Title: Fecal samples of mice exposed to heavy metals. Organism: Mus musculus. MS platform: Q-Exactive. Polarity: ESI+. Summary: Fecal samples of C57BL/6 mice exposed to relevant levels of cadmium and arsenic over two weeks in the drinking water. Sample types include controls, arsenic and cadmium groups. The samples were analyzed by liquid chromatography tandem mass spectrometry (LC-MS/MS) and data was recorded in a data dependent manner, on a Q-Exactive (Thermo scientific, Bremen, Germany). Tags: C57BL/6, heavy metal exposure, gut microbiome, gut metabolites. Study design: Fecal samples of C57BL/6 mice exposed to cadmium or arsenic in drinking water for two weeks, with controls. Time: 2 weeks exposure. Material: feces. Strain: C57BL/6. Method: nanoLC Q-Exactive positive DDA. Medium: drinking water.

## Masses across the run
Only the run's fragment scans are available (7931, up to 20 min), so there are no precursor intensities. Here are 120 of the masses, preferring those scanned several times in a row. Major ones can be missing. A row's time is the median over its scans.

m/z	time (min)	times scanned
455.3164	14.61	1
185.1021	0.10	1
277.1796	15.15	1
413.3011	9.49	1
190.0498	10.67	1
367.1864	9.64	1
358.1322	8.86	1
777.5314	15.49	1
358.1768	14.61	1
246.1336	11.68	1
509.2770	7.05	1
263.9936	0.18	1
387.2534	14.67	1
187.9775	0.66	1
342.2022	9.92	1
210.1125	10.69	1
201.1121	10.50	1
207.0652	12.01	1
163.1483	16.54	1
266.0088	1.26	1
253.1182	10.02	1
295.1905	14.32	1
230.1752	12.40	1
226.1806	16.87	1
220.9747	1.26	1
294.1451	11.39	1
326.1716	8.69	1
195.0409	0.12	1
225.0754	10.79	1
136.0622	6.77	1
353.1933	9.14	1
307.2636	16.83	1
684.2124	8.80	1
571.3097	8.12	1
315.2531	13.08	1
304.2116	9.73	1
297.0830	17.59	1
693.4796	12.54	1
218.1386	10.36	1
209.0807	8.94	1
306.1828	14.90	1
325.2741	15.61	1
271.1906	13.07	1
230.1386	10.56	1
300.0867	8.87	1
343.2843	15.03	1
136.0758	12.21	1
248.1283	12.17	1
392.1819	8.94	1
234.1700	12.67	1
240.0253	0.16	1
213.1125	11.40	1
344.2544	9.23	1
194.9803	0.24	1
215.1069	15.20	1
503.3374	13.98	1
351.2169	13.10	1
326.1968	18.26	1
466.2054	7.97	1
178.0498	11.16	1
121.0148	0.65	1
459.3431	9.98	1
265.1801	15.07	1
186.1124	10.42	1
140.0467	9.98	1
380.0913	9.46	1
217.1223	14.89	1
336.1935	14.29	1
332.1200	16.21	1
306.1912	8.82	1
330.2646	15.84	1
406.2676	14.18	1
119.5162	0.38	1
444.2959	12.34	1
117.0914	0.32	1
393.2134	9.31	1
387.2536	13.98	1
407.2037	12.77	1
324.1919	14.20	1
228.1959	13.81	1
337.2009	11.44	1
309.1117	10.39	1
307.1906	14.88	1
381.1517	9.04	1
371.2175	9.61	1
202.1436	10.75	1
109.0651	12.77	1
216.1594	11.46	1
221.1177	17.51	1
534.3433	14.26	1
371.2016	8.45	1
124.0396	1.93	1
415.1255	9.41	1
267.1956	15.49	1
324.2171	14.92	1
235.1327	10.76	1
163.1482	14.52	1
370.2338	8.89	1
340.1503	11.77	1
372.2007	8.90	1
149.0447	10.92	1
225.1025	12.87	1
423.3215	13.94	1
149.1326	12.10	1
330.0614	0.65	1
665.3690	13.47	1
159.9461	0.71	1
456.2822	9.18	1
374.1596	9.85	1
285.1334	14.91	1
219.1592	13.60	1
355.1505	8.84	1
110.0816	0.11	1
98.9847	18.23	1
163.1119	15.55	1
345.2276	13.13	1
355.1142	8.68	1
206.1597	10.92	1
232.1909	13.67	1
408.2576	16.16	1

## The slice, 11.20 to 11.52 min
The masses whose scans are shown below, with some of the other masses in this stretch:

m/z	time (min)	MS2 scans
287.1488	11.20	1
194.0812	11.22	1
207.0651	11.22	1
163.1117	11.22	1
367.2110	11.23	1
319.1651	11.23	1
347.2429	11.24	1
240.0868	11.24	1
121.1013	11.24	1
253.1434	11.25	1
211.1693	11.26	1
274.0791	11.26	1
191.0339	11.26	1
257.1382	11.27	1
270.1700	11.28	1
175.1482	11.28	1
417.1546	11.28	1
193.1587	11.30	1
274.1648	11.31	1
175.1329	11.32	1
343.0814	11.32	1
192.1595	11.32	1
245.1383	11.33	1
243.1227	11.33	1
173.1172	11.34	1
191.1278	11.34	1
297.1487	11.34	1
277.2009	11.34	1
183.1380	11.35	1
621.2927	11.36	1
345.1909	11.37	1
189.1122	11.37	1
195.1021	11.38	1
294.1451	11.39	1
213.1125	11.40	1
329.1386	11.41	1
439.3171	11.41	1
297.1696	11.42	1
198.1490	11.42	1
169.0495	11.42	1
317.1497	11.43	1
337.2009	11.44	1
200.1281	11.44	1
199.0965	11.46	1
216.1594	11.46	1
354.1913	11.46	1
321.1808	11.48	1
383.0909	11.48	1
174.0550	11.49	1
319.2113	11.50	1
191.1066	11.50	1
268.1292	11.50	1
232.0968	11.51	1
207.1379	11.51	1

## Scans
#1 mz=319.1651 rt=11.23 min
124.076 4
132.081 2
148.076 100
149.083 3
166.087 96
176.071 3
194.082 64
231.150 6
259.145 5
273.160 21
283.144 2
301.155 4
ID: Likely formula C17H22N2O4 ([M+H]+, ion C17H23N2O4+).
Assigned peaks:
  148.076 C9H10NO+
  166.087 C9H12NO2+
  194.082 C10H12NO3+
  231.150 C14H19N2O+
  259.145 C15H19N2O2+
  273.160 C16H21N2O2+

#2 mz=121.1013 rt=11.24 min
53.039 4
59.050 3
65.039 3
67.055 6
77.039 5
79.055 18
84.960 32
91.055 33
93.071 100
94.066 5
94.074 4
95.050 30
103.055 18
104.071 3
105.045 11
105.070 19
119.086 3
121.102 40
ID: Composition C9H13+; not identified further.
Ranked candidates for C9H14O [M+H-H2O]+:
  2-methylocta-3,5,7-trien-2-ol, C=CC=CC=CC(C)(C)O 0.13
  nona-3,5,7-trien-2-ol, CC=CC=CC=CC(C)O 0.09
  2,6-dimethylhept-5-en-3-yn-2-ol, CC(C)=CC#CC(C)(C)O 0.04
  something else 0.74
Assigned peaks:
  67.055 C5H7+
  77.039 C6H5+
  79.055 C6H7+
  91.055 C7H7+
  93.071 C7H9+
  105.070 C8H9+
  121.102 C9H13+ (precursor)

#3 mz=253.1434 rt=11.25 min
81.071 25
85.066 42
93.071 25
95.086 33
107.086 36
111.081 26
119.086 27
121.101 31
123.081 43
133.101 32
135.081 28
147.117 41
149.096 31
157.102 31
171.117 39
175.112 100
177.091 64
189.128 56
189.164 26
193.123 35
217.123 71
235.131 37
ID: Likely formula C14H20O4 ([M+H]+, ion C14H21O4+).
Ranked candidates for C14H20O4 [M+H]+:
  CC1CCC2CC(=O)OC3OC4(C)CCC1C23O4 0.11
  CC(=O)CCCC1(C)OC1C1CC(C)=CC(=O)O1 (in silico) 0.04
  something else 0.85
Assigned peaks:
  81.071 C6H9+
  85.066 C5H9O+
  93.071 C7H9+
  95.086 C7H11+
  107.086 C8H11+
  111.081 C7H11O+
  119.086 C9H11+
  121.101 C9H13+
  123.081 C8H11O+
  133.101 C10H13+
  135.081 C9H11O+
  147.117 C11H15+
  149.096 C10H13O+
  157.102 C12H13+
  171.117 C13H15+
  175.112 C12H15O+
  177.091 C11H13O2+
  189.128 C13H17O+
  193.123 C12H17O2+
  217.123 C14H17O2+

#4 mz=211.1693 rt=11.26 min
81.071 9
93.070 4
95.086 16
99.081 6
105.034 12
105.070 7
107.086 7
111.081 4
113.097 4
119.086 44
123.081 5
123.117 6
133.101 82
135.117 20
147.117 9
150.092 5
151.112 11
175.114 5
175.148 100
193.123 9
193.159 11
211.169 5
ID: Likely formula C13H22O2 ([M+H]+, ion C13H23O2+).
Assigned peaks:
  81.071 C6H9+
  93.070 C7H9+
  95.086 C7H11+
  99.081 C6H11O+
  105.070 C8H9+
  107.086 C8H11+
  111.081 C7H11O+
  113.097 C7H13O+
  123.081 C8H11O+
  123.117 C9H15+
  133.101 C10H13+
  135.117 C10H15+
  147.117 C11H15+
  151.112 C10H15O+
  175.148 C13H19+
  193.159 C13H21O+
  211.169 C13H23O2+ (precursor)

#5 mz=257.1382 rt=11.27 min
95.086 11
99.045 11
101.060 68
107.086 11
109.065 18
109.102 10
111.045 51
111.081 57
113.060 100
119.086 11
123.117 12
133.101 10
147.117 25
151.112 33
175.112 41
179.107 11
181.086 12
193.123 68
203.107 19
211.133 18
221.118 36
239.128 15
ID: Composition C13H21O5+; not identified further.
Assigned peaks:
  95.086 C7H11+
  99.045 C5H7O2+
  101.060 C5H9O2+
  107.086 C8H11+
  109.065 C7H9O+
  109.102 C8H13+
  111.045 C6H7O2+
  111.081 C7H11O+
  113.060 C6H9O2+
  119.086 C9H11+
  123.117 C9H15+
  133.101 C10H13+
  147.117 C11H15+
  151.112 C10H15O+
  175.112 C12H15O+
  179.107 C11H15O2+
  181.086 C10H13O3+
  193.123 C12H17O2+
  203.107 C13H15O2+
  211.133 C12H19O3+
  221.118 C13H17O3+
  239.128 C13H19O4+

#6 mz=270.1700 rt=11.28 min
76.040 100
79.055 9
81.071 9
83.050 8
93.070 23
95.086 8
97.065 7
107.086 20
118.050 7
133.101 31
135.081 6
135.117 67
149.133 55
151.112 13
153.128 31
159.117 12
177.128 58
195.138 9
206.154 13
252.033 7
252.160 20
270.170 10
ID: Likely formula C14H23NO4 ([M+H]+, ion C14H24NO4+). Class: Carboxylic acids and derivatives.
Ranked candidates for C14H23NO4 [M+H]+:
  CCCCCC1C(=O)CCC1CC(=O)NCC(=O)O (in silico) 0.12
  something else 0.88
Assigned peaks:
  76.040 C2H6NO2+
  79.055 C6H7+
  81.071 C6H9+
  83.050 C5H7O+
  93.070 C7H9+
  95.086 C7H11+
  97.065 C6H9O+
  107.086 C8H11+
  118.050 C4H8NO3+
  133.101 C10H13+
  135.081 C9H11O+
  135.117 C10H15+
  149.133 C11H17+
  151.112 C10H15O+
  153.128 C10H17O+
  159.117 C12H15+
  177.128 C12H17O+
  195.138 C12H19O2+
  206.154 C13H20NO+
  252.160 C14H22NO3+
  270.170 C14H24NO4+ (precursor)

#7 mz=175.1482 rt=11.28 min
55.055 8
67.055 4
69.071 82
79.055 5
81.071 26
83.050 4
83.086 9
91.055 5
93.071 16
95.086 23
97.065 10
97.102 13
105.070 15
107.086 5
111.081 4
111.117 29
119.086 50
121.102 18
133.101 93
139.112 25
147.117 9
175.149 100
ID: Composition C13H19+; not identified further.
Assigned peaks:
  55.055 C4H7+
  67.055 C5H7+
  69.071 C5H9+
  79.055 C6H7+
  81.071 C6H9+
  83.086 C6H11+
  91.055 C7H7+
  93.071 C7H9+
  95.086 C7H11+
  97.102 C7H13+
  105.070 C8H9+
  107.086 C8H11+
  111.117 C8H15+
  119.086 C9H11+
  121.102 C9H13+
  133.101 C10H13+
  147.117 C11H15+
  175.149 C13H19+ (precursor)

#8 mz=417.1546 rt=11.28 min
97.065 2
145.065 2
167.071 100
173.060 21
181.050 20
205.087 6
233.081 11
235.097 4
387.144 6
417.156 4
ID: Composition C22H25O8+; not identified further.
Ranked candidates for C22H26O9 [M+H-H2O]+:
  Ciwujiatone, COc1cc(C(=O)C2COC(c3cc(OC)c(O)c(OC)c3)C2CO)cc(OC)c1O 0.34
  something else 0.66
Assigned peaks:
  167.071 C9H11O3+
  173.060 C11H9O2+
  181.050 C9H9O4+
  205.087 C12H13O3+
  233.081 C13H13O4+
  235.097 C13H15O4+
  387.144 C21H23O7+
  417.156 C22H25O8+ (precursor)

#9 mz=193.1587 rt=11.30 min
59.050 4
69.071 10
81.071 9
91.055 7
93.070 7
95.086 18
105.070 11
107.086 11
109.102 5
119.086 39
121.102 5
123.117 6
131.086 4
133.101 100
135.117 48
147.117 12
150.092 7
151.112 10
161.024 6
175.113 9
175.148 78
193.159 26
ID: Composition C13H21O+; not identified further.
Assigned peaks:
  69.071 C5H9+
  81.071 C6H9+
  91.055 C7H7+
  93.070 C7H9+
  95.086 C7H11+
  105.070 C8H9+
  107.086 C8H11+
  109.102 C8H13+
  119.086 C9H11+
  121.102 C9H13+
  123.117 C9H15+
  131.086 C10H11+
  133.101 C10H13+
  135.117 C10H15+
  147.117 C11H15+
  151.112 C10H15O+
  175.148 C13H19+
  193.159 C13H21O+ (precursor)

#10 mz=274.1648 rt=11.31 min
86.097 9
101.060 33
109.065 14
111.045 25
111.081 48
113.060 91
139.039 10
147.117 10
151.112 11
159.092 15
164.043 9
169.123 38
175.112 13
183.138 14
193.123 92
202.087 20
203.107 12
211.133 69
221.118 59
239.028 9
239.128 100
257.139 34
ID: Composition C13H24NO5+; not identified further.
Assigned peaks:
  101.060 C5H9O2+
  109.065 C7H9O+
  111.045 C6H7O2+
  111.081 C7H11O+
  113.060 C6H9O2+
  139.039 C7H7O3+
  147.117 C11H15+
  151.112 C10H15O+
  169.123 C10H17O2+
  175.112 C12H15O+
  183.138 C11H19O2+
  193.123 C12H17O2+
  203.107 C13H15O2+
  211.133 C12H19O3+
  221.118 C13H17O3+
  239.128 C13H19O4+
  257.139 C13H21O5+

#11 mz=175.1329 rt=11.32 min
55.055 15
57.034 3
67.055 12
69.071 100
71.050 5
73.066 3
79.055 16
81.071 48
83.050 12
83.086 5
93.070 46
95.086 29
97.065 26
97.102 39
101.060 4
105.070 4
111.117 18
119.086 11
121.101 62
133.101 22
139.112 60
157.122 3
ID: Likely formula C9H18O3 ([M+H]+, ion C9H19O3+).
Ranked candidates for C9H18O3 [M+H]+:
  9-Hydroxynonanoic acid, O=C(O)CCCCCCCCO 0.11
  Nonanoic acid, 3-hydroxy-, (S)-, CCCCCCC(O)CC(=O)O 0.04
  something else 0.85
Assigned peaks:
  55.055 C4H7+
  67.055 C5H7+
  69.071 C5H9+
  71.050 C4H7O+
  79.055 C6H7+
  81.071 C6H9+
  83.050 C5H7O+
  83.086 C6H11+
  93.070 C7H9+
  95.086 C7H11+
  97.065 C6H9O+
  97.102 C7H13+
  111.117 C8H15+
  121.101 C9H13+
  139.112 C9H15O+

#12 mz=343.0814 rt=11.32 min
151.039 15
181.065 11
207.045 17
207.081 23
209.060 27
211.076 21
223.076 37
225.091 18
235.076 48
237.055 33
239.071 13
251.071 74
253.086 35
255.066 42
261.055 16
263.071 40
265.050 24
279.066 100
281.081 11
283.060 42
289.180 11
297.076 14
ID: Composition C18H15O7+; not identified further.
Assigned peaks:
  151.039 C8H7O3+
  181.065 C13H9O+
  207.081 C15H11O+
  209.060 C14H9O2+
  211.076 C14H11O2+
  223.076 C15H11O2+
  225.091 C15H13O2+
  235.076 C16H11O2+
  237.055 C15H9O3+
  239.071 C15H11O3+
  251.071 C16H11O3+
  253.086 C16H13O3+
  255.066 C15H11O4+
  261.055 C17H9O3+
  263.071 C17H11O3+
  265.050 C16H9O4+
  279.066 C17H11O4+
  281.081 C17H13O4+
  283.060 C16H11O5+
  297.076 C17H13O5+

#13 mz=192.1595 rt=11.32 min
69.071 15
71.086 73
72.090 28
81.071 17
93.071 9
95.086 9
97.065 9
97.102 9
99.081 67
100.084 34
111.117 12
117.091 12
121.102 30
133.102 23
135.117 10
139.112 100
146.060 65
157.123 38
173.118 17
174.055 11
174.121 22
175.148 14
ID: Elutes with scan 11, and together they fit one molecule, C9H18O3, as [M+H]+ there and [M+NH4]+ here. The ion is then C9H22NO3+.
Assigned peaks:
  69.071 C5H9+
  71.086 C5H11+
  81.071 C6H9+
  93.071 C7H9+
  95.086 C7H11+
  97.065 C6H9O+
  97.102 C7H13+
  99.081 C6H11O+
  111.117 C8H15+
  117.091 C6H13O2+
  121.102 C9H13+
  139.112 C9H15O+
  157.123 C9H17O2+

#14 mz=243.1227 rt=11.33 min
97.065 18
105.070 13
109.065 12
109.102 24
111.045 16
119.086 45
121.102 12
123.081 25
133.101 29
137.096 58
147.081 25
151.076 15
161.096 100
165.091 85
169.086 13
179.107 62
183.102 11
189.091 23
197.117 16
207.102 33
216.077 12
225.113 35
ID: Likely formula C12H18O5 ([M+H]+, ion C12H19O5+).
Assigned peaks:
  97.065 C6H9O+
  105.070 C8H9+
  109.065 C7H9O+
  109.102 C8H13+
  111.045 C6H7O2+
  119.086 C9H11+
  121.102 C9H13+
  123.081 C8H11O+
  133.101 C10H13+
  137.096 C9H13O+
  147.081 C10H11O+
  151.076 C9H11O2+
  161.096 C11H13O+
  165.091 C10H13O2+
  169.086 C9H13O3+
  179.107 C11H15O2+
  183.102 C10H15O3+
  189.091 C12H13O2+
  207.102 C12H15O3+
  225.113 C12H17O4+

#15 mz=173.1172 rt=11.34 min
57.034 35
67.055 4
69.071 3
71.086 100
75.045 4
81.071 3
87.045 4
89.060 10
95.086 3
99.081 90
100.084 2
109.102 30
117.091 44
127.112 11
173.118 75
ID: Composition C9H17O3+; not identified further.
Assigned peaks:
  57.034 C3H5O+
  71.086 C5H11+
  87.045 C4H7O2+
  89.060 C4H9O2+
  99.081 C6H11O+
  109.102 C8H13+
  117.091 C6H13O2+
  127.112 C8H15O+
  173.118 C9H17O3+ (precursor)

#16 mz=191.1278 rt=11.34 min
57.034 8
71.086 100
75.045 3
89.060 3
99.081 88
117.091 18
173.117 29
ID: Likely formula C9H18O4 ([M+H]+, ion C9H19O4+).
Ranked candidates for C9H18O4 [M+H]+:
  [(2R)-2,3-dihydroxypropyl] hexanoate, CCCCCC(=O)OCC(O)CO 0.49
  something else 0.51
Assigned peaks:
  57.034 C3H5O+
  71.086 C5H11+
  99.081 C6H11O+
  117.091 C6H13O2+
  173.117 C9H17O3+

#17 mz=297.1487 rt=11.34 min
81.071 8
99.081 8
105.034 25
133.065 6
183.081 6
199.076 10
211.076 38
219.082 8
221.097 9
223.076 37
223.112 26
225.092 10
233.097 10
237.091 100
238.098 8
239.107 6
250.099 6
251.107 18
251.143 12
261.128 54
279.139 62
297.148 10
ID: Composition C19H21O3+; not identified further.
Assigned peaks:
  81.071 C6H9+
  99.081 C6H11O+
  105.034 C7H5O+
  133.065 C9H9O+
  183.081 C13H11O+
  199.076 C13H11O2+
  211.076 C14H11O2+
  219.082 C16H11O+
  221.097 C16H13O+
  223.076 C15H11O2+
  223.112 C16H15O+
  225.092 C15H13O2+
  233.097 C17H13O+
  237.091 C16H13O2+
  239.107 C16H15O2+
  251.107 C17H15O2+
  251.143 C18H19O+
  261.128 C19H17O+
  279.139 C19H19O2+
  297.148 C19H21O3+ (precursor)

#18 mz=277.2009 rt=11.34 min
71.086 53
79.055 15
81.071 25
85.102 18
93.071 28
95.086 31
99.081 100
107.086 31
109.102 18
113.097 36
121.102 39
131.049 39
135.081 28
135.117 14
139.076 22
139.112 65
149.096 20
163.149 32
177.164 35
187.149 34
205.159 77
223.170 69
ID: Likely formula C14H28O5 ([M+H]+, ion C14H29O5+).
Assigned peaks:
  71.086 C5H11+
  79.055 C6H7+
  81.071 C6H9+
  85.102 C6H13+
  93.071 C7H9+
  95.086 C7H11+
  99.081 C6H11O+
  107.086 C8H11+
  109.102 C8H13+
  113.097 C7H13O+
  121.102 C9H13+
  135.081 C9H11O+
  135.117 C10H15+
  139.076 C8H11O2+
  139.112 C9H15O+
  149.096 C10H13O+
  163.149 C12H19+
  177.164 C13H21+
  187.149 C14H19+
  205.159 C14H21O+
  223.170 C14H23O2+

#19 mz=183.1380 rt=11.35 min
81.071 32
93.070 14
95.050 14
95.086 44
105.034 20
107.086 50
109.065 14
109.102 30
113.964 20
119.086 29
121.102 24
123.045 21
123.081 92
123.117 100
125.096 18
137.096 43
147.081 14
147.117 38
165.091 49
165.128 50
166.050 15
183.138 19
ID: Likely formula C11H18O2 ([M+H]+, ion C11H19O2+).
Assigned peaks:
  81.071 C6H9+
  93.070 C7H9+
  95.050 C6H7O+
  95.086 C7H11+
  107.086 C8H11+
  109.065 C7H9O+
  109.102 C8H13+
  119.086 C9H11+
  121.102 C9H13+
  123.081 C8H11O+
  123.117 C9H15+
  125.096 C8H13O+
  137.096 C9H13O+
  147.117 C11H15+
  165.128 C11H17O+
  183.138 C11H19O2+ (precursor)

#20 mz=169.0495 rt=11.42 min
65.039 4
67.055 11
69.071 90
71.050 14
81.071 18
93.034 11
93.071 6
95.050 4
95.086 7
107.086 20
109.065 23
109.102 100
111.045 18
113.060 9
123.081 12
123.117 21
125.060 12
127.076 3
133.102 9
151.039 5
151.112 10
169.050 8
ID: Likely formula C8H8O4 ([M+H]+, ion C8H9O4+).
Assigned peaks:
  67.055 C5H7+
  69.071 C5H9+
  71.050 C4H7O+
  81.071 C6H9+
  93.034 C6H5O+
  95.050 C6H7O+
  111.045 C6H7O2+
  113.060 C6H9O2+
  125.060 C7H9O2+
  151.039 C8H7O3+
  169.050 C8H9O4+ (precursor)

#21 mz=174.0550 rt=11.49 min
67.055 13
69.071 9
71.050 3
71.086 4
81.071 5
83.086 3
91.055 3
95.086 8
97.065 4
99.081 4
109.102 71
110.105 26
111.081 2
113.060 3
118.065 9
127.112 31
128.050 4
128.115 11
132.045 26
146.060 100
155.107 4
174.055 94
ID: Composition C10H8NO2+; not identified further. This ion alone may not settle the call.

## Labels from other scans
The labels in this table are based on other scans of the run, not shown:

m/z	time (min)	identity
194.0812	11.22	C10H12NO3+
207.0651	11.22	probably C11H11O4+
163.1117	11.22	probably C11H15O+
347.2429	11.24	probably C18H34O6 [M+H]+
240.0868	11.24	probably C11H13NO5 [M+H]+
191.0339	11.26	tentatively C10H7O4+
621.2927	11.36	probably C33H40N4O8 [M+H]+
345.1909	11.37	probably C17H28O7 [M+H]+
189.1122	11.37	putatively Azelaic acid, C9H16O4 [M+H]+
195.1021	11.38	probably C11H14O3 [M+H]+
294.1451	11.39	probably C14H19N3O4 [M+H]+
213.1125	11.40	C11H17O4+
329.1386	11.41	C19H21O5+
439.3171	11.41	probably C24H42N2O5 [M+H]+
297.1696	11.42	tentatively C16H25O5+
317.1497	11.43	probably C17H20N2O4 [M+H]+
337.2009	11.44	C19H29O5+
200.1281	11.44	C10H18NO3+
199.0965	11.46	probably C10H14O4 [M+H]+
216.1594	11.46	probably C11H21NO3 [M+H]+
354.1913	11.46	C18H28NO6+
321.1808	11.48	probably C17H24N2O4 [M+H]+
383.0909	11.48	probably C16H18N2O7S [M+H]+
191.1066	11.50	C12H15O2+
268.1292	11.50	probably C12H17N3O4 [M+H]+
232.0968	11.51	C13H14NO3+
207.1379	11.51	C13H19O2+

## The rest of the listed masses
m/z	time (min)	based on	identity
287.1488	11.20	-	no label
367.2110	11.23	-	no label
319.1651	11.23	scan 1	probably C17H22N2O4 [M+H]+
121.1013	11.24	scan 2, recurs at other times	C9H13+ (perhaps background, or a peak's tail)
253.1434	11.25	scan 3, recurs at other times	probably C14H20O4 [M+H]+ (perhaps background, or a peak's tail)
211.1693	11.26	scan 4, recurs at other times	probably C13H22O2 [M+H]+ (perhaps background, or a peak's tail)
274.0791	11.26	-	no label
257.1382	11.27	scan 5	C13H21O5+
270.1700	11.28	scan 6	probably C14H23NO4 [M+H]+
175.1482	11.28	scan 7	C13H19+
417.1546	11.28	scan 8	C22H25O8+
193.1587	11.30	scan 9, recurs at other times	C13H21O+ (perhaps background, or a peak's tail)
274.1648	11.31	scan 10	C13H24NO5+
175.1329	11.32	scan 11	probably C9H18O3 [M+H]+
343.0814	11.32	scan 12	C18H15O7+
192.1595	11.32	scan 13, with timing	probably [M+NH4]+ of the molecule that gives 175.1329 (C9H18O3)
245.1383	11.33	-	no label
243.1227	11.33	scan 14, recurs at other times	probably C12H18O5 [M+H]+ (perhaps background, or a peak's tail)
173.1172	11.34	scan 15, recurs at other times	C9H17O3+ (perhaps background, or a peak's tail)
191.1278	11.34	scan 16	probably C9H18O4 [M+H]+
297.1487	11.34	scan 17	C19H21O3+
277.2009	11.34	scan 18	probably C14H28O5 [M+H]+
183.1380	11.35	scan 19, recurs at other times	probably C11H18O2 [M+H]+ (perhaps background, or a peak's tail)
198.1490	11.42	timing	probably [M+H-H2O]+ of the molecule that gives 216.1594 (C11H21NO3)
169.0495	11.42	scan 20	probably C8H8O4 [M+H]+
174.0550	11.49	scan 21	probably C10H8NO2+
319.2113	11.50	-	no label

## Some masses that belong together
- At 11.32 min, 2 masses probably come from one molecule, C9H18O3: 175.1329 [M+H]+ and 192.1595 [M+NH4]+.
- At 11.46 min, 2 masses probably come from one molecule, C11H21NO3: 216.1594 [M+H]+ and 198.1490 [M+H-H2O]+.